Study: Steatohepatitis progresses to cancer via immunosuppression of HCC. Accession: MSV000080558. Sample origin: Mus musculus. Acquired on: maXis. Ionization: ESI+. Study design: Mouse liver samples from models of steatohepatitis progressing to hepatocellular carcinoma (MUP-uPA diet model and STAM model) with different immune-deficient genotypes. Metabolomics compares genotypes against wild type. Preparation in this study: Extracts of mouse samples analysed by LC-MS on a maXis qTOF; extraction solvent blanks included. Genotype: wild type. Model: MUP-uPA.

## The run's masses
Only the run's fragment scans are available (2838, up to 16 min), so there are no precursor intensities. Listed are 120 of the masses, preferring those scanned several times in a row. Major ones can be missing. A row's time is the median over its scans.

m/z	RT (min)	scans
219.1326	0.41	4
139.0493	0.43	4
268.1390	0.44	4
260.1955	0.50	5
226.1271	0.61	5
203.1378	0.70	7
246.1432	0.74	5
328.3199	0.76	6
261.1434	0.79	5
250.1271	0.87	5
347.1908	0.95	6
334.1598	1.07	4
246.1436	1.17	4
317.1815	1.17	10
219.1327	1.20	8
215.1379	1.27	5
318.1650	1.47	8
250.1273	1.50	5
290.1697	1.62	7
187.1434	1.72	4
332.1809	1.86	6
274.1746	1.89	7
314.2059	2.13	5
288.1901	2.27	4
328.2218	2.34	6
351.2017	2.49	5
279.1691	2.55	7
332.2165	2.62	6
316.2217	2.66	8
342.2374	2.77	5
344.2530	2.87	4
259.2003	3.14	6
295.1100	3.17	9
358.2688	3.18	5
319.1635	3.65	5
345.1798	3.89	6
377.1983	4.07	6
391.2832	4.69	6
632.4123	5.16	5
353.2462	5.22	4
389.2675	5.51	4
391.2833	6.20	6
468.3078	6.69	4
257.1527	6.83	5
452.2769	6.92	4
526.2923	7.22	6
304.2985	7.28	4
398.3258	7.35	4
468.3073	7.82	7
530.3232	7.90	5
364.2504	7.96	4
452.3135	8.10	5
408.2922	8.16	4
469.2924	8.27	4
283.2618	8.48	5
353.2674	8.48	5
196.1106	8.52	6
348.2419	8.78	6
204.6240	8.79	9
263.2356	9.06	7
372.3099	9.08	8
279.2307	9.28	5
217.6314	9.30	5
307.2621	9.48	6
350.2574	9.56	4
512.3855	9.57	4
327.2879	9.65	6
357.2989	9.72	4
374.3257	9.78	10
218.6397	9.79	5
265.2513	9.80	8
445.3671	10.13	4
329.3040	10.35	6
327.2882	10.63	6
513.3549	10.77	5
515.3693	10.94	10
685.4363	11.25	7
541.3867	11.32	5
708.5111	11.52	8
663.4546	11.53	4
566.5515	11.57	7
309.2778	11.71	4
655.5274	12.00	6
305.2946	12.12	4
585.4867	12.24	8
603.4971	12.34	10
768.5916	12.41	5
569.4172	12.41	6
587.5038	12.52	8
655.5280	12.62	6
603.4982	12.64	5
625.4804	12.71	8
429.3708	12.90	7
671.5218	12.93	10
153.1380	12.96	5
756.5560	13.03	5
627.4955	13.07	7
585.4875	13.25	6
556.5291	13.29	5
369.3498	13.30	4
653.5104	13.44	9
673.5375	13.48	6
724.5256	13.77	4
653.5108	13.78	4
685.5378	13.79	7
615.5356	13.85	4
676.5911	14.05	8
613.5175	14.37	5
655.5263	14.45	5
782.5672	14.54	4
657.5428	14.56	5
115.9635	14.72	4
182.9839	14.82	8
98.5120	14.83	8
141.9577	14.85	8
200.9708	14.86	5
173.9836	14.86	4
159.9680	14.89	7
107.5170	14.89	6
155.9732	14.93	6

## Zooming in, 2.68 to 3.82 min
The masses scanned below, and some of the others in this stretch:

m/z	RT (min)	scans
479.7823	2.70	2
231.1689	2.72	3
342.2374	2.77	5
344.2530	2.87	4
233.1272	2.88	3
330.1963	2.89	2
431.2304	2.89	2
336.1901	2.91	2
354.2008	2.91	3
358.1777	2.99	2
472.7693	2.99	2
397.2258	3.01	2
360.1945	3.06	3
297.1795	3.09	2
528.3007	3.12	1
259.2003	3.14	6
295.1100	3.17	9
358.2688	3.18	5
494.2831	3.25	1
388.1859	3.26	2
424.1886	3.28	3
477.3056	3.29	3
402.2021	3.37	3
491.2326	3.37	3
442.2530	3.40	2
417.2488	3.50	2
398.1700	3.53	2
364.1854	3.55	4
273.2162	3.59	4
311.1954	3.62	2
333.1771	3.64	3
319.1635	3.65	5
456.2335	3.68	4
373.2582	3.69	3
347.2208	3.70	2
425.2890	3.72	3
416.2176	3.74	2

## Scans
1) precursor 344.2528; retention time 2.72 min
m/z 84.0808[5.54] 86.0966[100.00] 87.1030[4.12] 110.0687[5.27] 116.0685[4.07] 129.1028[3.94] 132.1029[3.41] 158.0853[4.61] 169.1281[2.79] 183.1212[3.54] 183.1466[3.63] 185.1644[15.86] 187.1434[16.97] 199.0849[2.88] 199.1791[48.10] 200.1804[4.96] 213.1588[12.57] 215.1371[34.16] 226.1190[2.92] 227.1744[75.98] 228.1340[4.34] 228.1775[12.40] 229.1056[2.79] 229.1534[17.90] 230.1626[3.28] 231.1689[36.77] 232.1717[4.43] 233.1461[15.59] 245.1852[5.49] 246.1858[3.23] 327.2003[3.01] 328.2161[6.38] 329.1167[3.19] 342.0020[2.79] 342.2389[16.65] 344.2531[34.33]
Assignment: [M+H]+ of C17H33N3O4; a weak lead is Leu-Ile-Val, CCC(C)C(NC(=O)C(N)CC(C)C)C(=O)NC(C(=O)O)C(C)C or something close to it. Confidence 0.51.
Assigned peaks:
- 84.0808 = C5H10N+
- 86.0966 = C5H12N+
- 185.1644 = C10H21N2O+
- 187.1434 = C9H19N2O2+
- 199.1791 = C11H23N2O+
- 213.1588 = C11H21N2O2+
- 215.1371 = C10H19N2O3+
- 227.1744 = C12H23N2O2+
- 228.1340 = C10H18N3O3+
- 229.1534 = C11H21N2O3+
- 231.1689 = C11H23N2O3+
- 245.1852 = C12H25N2O3+
- 344.2531 = precursor

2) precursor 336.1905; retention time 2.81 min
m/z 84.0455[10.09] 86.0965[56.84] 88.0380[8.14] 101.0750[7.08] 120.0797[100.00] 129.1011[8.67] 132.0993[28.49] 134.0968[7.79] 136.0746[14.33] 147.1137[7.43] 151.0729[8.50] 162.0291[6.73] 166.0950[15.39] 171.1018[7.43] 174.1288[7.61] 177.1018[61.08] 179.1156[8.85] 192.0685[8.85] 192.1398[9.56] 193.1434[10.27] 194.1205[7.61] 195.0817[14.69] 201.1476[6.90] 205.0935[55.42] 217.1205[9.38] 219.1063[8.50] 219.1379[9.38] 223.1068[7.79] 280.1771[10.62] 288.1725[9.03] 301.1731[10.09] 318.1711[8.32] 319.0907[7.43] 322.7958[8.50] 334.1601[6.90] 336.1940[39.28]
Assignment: Ion C17H26N3O4+, likely [M+H]+ of C17H25N3O4; structure open. Confidence 0.84.
Assigned peaks:
- 84.0455 = C4H6NO+
- 86.0965 = C5H12N+
- 88.0380 = C3H6NO2+
- 120.0797 = C8H10N+
- 129.1011 = C6H13N2O+
- 134.0968 = C9H12N+
- 136.0746 = C8H10NO+
- 147.1137 = C6H15N2O2+
- 162.0291 = C7H4N3O2+
- 171.1018 = C9H15O3+
- 174.1288 = C12H16N+
- 177.1018 = C10H13N2O+
- 179.1156 = C10H15N2O+
- 193.1434 = C9H21O4+
- 201.1476 = C11H21O3+
- 217.1205 = C14H17O2+
- 219.1379 = C14H19O2+
- 223.1068 = C11H15N2O3+
- 336.1940 = precursor
Candidates for C17H25N3O4 [M+H]+, with the chance of each:
- 0.20 Phe-Gly-Leu, CC(C)CC(NC(=O)CNC(=O)C(N)Cc1ccccc1)C(=O)O
- 0.13 Gly-Phe-Leu, CC(C)CC(NC(=O)C(Cc1ccccc1)NC(=O)CN)C(=O)O
- 0.07 Leu-Gly-Phe, CC(C)CC(N)C(=O)NCC(=O)NC(Cc1ccccc1)C(=O)O
- 0.06 Gly-Phe-Ile, CCC(C)C(NC(=O)C(Cc1ccccc1)NC(=O)CN)C(=O)O
- 0.05 Phe-Gly-Ile, CCC(C)C(NC(=O)CNC(=O)C(N)Cc1ccccc1)C(=O)O
- 0.49 none of these

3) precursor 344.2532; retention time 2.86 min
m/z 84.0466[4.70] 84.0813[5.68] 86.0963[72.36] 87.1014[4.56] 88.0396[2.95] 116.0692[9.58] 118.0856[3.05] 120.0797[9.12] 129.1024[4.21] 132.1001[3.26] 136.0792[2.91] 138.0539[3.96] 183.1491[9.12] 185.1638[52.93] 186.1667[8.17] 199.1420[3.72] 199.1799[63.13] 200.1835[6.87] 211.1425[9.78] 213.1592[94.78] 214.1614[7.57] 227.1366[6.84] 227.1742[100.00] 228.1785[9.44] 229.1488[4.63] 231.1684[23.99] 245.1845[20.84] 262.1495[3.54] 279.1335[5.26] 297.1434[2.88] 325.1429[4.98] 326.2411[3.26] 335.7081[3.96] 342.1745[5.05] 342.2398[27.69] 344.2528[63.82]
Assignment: [M+H]+ of C17H33N3O4; a weak lead is Ile-Val-Leu, CCC(C)C(N)C(=O)NC(C(=O)NC(CC(C)C)C(=O)O)C(C)C or something close to it. Confidence 0.50. Class: Polypeptides.
Assigned peaks:
- 84.0813 = C5H10N+
- 86.0963 = C5H12N+
- 116.0692 = C5H10NO2+
- 120.0797 = C8H10N+
- 129.1024 = C6H13N2O+
- 183.1491 = C10H19N2O+
- 185.1638 = C10H21N2O+
- 199.1799 = C11H23N2O+
- 211.1425 = C11H19N2O2+
- 213.1592 = C11H21N2O2+
- 227.1366 = C11H19N2O3+
- 227.1742 = C12H23N2O2+
- 231.1684 = C11H23N2O3+
- 245.1845 = C12H25N2O3+
- 344.2528 = precursor

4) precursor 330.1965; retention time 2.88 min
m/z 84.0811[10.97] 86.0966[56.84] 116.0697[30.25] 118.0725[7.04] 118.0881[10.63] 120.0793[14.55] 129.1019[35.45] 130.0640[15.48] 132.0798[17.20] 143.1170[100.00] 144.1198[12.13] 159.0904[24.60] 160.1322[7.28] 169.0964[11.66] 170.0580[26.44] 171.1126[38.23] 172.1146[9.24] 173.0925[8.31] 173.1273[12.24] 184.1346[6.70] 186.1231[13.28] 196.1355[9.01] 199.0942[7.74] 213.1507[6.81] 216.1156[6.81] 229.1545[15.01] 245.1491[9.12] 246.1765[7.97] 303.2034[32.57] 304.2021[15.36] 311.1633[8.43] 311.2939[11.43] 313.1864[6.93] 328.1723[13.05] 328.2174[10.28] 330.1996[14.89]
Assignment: Low-mass fragments fit 116.0697 C5H10NO2+, 86.0966 C5H12N+, 84.0811 C5H10N+. Often a marker: 86.0966 (leucine or isoleucine immonium); isomers are possible. No formula scored well. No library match.

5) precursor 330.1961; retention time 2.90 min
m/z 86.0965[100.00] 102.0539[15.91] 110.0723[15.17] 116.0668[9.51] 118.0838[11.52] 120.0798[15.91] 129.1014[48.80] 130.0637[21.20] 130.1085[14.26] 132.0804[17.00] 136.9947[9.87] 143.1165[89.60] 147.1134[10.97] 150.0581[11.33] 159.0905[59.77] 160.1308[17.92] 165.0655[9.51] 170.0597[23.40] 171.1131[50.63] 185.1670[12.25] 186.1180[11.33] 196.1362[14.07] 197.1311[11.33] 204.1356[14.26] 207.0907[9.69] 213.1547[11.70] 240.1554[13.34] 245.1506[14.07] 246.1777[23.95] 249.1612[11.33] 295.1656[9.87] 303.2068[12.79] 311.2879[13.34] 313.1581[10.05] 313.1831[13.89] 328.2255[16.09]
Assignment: Low-mass fragments fit 132.0804 C9H10N+, 102.0539 C4H8NO2+, 86.0965 C5H12N+. Often a marker: 86.0965 (leucine or isoleucine immonium); isomers are possible. No formula scored well. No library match.

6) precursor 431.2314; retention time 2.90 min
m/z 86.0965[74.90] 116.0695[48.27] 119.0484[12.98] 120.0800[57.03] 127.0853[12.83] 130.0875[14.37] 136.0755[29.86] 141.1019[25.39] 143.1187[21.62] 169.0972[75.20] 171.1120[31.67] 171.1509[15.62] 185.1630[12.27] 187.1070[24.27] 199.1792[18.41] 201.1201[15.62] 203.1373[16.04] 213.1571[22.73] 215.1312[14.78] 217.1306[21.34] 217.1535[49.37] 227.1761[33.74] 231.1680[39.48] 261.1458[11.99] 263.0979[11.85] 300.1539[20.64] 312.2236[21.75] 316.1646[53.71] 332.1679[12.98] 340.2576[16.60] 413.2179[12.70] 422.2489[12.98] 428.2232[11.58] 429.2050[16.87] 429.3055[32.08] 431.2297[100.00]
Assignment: Tentative composition C22H31N4O5+. This scan alone may not settle the call. Confidence 0.77.
Assigned peaks:
- 86.0965 = C5H12N+
- 116.0695 = C5H10NO2+
- 119.0484 = C8H7O+
- 120.0800 = C8H10N+
- 127.0853 = C6H11N2O+
- 136.0755 = C8H10NO+
- 141.1019 = C7H13N2O+
- 143.1187 = C7H15N2O+
- 169.0972 = C8H13N2O2+
- 171.1120 = C8H15N2O2+
- 185.1630 = C10H21N2O+
- 187.1070 = C8H15N2O3+
- 199.1792 = C11H23N2O+
- 203.1373 = C9H19N2O3+
- 213.1571 = C11H21N2O2+
- 217.1535 = C10H21N2O3+
- 227.1761 = C12H23N2O2+
- 231.1680 = C11H23N2O3+
- 300.1539 = C13H22N3O5+
- 316.1646 = C17H22N3O3+
- 413.2179 = C22H29N4O4+
- 431.2297 = precursor

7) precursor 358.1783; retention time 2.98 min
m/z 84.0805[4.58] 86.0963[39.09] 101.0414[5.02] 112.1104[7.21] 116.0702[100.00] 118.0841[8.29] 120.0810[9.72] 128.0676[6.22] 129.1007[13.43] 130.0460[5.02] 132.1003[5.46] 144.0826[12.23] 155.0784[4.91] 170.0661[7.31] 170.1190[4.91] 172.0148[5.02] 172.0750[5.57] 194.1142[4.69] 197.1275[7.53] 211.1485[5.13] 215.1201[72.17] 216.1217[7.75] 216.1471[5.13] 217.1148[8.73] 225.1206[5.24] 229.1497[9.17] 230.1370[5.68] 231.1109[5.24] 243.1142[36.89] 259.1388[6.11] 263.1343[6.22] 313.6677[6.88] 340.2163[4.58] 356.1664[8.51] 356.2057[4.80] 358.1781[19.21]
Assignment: Ion C16H28N3O4S+, likely [M+H]+ of C16H27N3O4S; structure open. Confidence 0.81.
Assigned peaks:
- 84.0805 = C5H10N+
- 86.0963 = C5H12N+
- 101.0414 = C5H9S+
- 112.1104 = C7H14N+
- 116.0702 = C5H10NO2+
- 120.0810 = C8H10N+
- 129.1007 = C6H13N2O+
- 132.1003 = C6H14NO2+
- 144.0826 = C7H14NS+
- 172.0750 = C11H10NO+
- 194.1142 = C6H16N3O4+
- 197.1275 = C10H17N2O2+
- 215.1201 = C10H19N2OS+
- 216.1471 = C13H18N3+
- 225.1206 = C11H17N2O3+
- 230.1370 = C11H20NO4+
- 231.1109 = C13H15N2O2+
- 358.1781 = precursor

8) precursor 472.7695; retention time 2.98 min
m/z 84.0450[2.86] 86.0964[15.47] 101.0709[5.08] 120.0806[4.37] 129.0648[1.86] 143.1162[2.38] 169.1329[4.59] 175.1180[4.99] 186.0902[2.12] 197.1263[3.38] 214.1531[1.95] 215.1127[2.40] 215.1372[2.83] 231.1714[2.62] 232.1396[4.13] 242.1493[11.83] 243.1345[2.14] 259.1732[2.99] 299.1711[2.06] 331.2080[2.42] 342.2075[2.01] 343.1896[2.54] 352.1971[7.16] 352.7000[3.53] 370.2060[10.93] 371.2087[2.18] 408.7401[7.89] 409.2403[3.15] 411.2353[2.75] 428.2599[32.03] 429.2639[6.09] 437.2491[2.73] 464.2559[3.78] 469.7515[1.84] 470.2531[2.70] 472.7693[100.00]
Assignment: Low-mass fragments fit 120.0806 C8H10N+, 101.0709 C4H9N2O+, 86.0964 C5H12N+, 84.0450 C4H6NO+. Often a marker: 86.0964 (leucine or isoleucine immonium); isomers are possible. No formula scored well. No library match.

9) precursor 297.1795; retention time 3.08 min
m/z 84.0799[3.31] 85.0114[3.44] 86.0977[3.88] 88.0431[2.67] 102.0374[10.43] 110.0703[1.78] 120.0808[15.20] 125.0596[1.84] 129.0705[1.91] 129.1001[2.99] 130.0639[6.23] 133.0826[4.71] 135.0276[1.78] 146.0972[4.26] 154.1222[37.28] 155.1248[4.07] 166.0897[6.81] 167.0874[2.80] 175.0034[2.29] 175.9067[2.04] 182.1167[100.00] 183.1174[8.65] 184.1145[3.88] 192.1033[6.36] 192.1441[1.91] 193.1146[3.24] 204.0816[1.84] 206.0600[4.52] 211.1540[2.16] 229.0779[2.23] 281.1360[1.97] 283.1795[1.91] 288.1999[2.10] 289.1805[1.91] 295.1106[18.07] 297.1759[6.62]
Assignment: Ion C15H25N2O4+, likely [M+H]+ of C15H24N2O4; structure open. Confidence 0.96.
Assigned peaks:
- 120.0808 = C8H10N+
- 130.0639 = C9H8N+
- 146.0972 = C10H12N+
- 154.1222 = C9H16NO+
- 182.1167 = C10H16NO2+

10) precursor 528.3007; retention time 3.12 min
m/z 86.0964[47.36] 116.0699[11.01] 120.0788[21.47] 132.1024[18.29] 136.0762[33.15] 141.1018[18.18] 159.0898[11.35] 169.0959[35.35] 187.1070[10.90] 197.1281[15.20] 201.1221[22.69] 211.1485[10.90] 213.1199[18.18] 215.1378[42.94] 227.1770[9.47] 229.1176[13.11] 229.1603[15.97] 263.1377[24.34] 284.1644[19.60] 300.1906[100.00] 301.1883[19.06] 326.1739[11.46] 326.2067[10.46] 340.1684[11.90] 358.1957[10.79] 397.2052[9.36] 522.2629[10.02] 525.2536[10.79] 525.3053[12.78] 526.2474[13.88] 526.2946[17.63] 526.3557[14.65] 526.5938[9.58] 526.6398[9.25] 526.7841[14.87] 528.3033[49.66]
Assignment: Low-mass fragments fit 116.0699 C5H10NO2+, 86.0964 C5H12N+. Often a marker: 86.0964 (leucine or isoleucine immonium); isomers are possible. No formula scored well. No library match.

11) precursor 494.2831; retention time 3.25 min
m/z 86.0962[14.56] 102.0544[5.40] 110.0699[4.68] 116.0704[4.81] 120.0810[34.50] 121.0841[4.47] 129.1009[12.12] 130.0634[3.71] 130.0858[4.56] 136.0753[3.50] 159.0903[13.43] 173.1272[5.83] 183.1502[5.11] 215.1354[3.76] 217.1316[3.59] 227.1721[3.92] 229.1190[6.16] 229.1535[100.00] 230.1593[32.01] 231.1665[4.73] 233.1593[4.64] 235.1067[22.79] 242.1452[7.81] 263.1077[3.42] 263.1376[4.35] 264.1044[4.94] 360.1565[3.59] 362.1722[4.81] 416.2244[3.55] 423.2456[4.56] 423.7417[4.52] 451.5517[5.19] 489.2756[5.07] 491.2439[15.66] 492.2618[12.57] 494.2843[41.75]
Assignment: Low-mass fragments fit 120.0810 C8H10N+, 102.0544 C4H8NO2+, 86.0962 C5H12N+. Often a marker: 120.0810 (phenylalanine immonium); isomers are possible. No formula scored well. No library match.

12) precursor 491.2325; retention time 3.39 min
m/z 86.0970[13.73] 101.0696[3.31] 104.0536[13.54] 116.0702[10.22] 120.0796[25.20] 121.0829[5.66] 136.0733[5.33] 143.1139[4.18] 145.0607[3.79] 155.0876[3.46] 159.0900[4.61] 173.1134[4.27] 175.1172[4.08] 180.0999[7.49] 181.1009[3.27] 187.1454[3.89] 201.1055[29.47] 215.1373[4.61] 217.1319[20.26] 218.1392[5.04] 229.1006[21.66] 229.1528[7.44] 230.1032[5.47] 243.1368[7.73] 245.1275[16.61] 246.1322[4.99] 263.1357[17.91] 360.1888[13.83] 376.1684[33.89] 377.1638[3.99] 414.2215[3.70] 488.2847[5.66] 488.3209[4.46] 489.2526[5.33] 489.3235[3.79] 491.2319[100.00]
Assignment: Ion C24H35N4O5S+, likely [M+H]+ of C24H34N4O5S; structure open. Confidence 0.91. Class: Polypeptides.
Assigned peaks:
- 86.0970 = C5H12N+
- 101.0696 = C4H9N2O+
- 104.0536 = C4H10NS+
- 116.0702 = C5H10NO2+
- 120.0796 = C8H10N+
- 145.0607 = C5H9N2O3+
- 155.0876 = C9H15S+
- 159.0900 = C10H11N2+
- 175.1172 = C6H15N4O2+
- 201.1055 = C9H17N2OS+
- 215.1373 = C10H19N2O3+
- 217.1319 = C13H17N2O+
- 218.1392 = C10H20NO4+
- 229.1528 = C11H21N2O3+
- 243.1368 = C16H19O2+
- 245.1275 = C14H17N2O2+
- 360.1888 = C19H26N3O4+
- 376.1684 = C19H26N3O3S+
- 414.2215 = C23H32N3O2S+
- 491.2319 = precursor
Candidates for C24H34N4O5S [M+H]+, with the chance of each:
- 0.22 CSCCC(N)C(=O)N1CCCC1C(=O)NC(Cc1ccccc1)C(=O)N1CCCC1C(=O)O (in silico)
- 0.78 none of these

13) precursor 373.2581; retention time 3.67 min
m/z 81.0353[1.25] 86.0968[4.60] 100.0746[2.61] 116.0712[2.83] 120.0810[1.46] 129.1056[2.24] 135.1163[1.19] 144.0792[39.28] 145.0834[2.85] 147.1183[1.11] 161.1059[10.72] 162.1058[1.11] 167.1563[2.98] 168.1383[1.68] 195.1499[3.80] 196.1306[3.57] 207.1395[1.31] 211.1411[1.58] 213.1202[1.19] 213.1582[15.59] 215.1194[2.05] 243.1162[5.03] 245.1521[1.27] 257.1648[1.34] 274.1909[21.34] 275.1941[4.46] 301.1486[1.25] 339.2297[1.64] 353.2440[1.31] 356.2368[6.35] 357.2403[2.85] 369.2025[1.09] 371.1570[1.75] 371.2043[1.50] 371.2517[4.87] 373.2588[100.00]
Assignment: Ion C21H33N4O2+, likely [M+H]+ of C21H32N4O2; structure open. Confidence 0.90.
Assigned peaks:
- 86.0968 = C5H12N+
- 100.0746 = C5H10NO+
- 116.0712 = C5H10NO2+
- 144.0792 = C10H10N+
- 161.1059 = C10H13N2+
- 168.1383 = C10H18NO+
- 195.1499 = C11H19N2O+
- 213.1582 = C11H21N2O2+
- 274.1909 = C16H24N3O+
- 373.2588 = precursor

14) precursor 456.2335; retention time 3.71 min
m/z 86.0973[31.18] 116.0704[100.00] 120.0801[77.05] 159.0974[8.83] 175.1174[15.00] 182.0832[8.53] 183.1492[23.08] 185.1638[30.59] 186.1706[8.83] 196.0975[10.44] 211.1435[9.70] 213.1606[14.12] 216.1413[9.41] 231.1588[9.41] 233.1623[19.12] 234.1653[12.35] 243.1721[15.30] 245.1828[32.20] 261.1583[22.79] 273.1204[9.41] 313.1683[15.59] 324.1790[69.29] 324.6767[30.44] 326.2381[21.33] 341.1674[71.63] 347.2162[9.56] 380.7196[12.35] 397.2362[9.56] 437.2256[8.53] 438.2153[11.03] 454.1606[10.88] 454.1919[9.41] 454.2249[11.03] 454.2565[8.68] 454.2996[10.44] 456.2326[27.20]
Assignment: Low-mass fragments fit 116.0704 C5H10NO2+, 86.0973 C5H12N+. Often a marker: 86.0973 (leucine or isoleucine immonium); isomers are possible. No formula scored well. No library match.

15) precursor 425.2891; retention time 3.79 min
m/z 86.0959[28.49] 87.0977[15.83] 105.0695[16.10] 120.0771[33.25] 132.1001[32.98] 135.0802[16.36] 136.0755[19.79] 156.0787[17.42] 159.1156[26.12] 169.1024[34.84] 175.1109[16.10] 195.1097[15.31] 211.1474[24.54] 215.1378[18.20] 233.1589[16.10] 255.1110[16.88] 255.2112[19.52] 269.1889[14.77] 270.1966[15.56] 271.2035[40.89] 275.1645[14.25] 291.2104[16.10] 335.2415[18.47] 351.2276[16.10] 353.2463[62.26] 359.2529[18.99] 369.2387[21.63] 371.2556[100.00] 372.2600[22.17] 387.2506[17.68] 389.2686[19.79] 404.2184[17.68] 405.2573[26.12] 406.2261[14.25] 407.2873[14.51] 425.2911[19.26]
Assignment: Neutral losses: 2 H2O to 389.2686, 3 H2O to 371.2556. Low-mass fragments fit 105.0695 C8H9+, 86.0959 C5H12N+. Often a marker: 86.0959 (leucine or isoleucine immonium); isomers are possible. No formula scored well. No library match.

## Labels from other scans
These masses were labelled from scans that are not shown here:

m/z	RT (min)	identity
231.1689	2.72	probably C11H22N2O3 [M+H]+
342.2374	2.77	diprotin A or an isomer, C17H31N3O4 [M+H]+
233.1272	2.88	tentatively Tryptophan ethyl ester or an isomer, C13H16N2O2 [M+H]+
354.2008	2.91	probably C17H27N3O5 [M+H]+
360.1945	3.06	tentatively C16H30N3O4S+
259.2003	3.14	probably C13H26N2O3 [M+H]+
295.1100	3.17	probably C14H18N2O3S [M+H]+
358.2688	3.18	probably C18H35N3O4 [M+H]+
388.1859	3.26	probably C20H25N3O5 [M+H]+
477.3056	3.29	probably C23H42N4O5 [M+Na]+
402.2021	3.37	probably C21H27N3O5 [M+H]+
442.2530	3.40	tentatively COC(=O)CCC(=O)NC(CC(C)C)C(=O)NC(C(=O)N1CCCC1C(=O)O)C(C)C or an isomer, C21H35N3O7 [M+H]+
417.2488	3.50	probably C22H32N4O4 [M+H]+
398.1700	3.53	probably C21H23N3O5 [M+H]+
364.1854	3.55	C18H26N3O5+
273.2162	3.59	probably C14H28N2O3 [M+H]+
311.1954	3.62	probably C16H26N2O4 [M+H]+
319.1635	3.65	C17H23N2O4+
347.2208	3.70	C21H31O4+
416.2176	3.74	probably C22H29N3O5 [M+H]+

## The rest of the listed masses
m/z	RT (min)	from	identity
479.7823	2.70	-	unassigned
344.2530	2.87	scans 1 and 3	tentatively Leu-Ile-Val or an isomer, C17H33N3O4 [M+H]+
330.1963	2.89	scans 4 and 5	unassigned
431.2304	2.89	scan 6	tentatively C22H31N4O5+
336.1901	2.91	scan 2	probably C17H25N3O4 [M+H]+
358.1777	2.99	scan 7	probably C16H27N3O4S [M+H]+
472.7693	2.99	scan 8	unassigned
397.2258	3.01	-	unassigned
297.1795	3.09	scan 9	probably C15H24N2O4 [M+H]+
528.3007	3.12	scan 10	unassigned
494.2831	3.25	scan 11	unassigned
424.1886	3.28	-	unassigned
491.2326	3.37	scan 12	probably C24H34N4O5S [M+H]+
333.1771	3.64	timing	probably [M+Na]+ of the molecule that gives 311.1954 (C16H26N2O4)
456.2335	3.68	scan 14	unassigned
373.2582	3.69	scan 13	probably C21H32N4O2 [M+H]+
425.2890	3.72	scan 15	unassigned

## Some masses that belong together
- At 3.62 min, 2 masses probably come from one molecule, C16H26N2O4: 311.1954 [M+H]+ and 333.1771 [M+Na]+.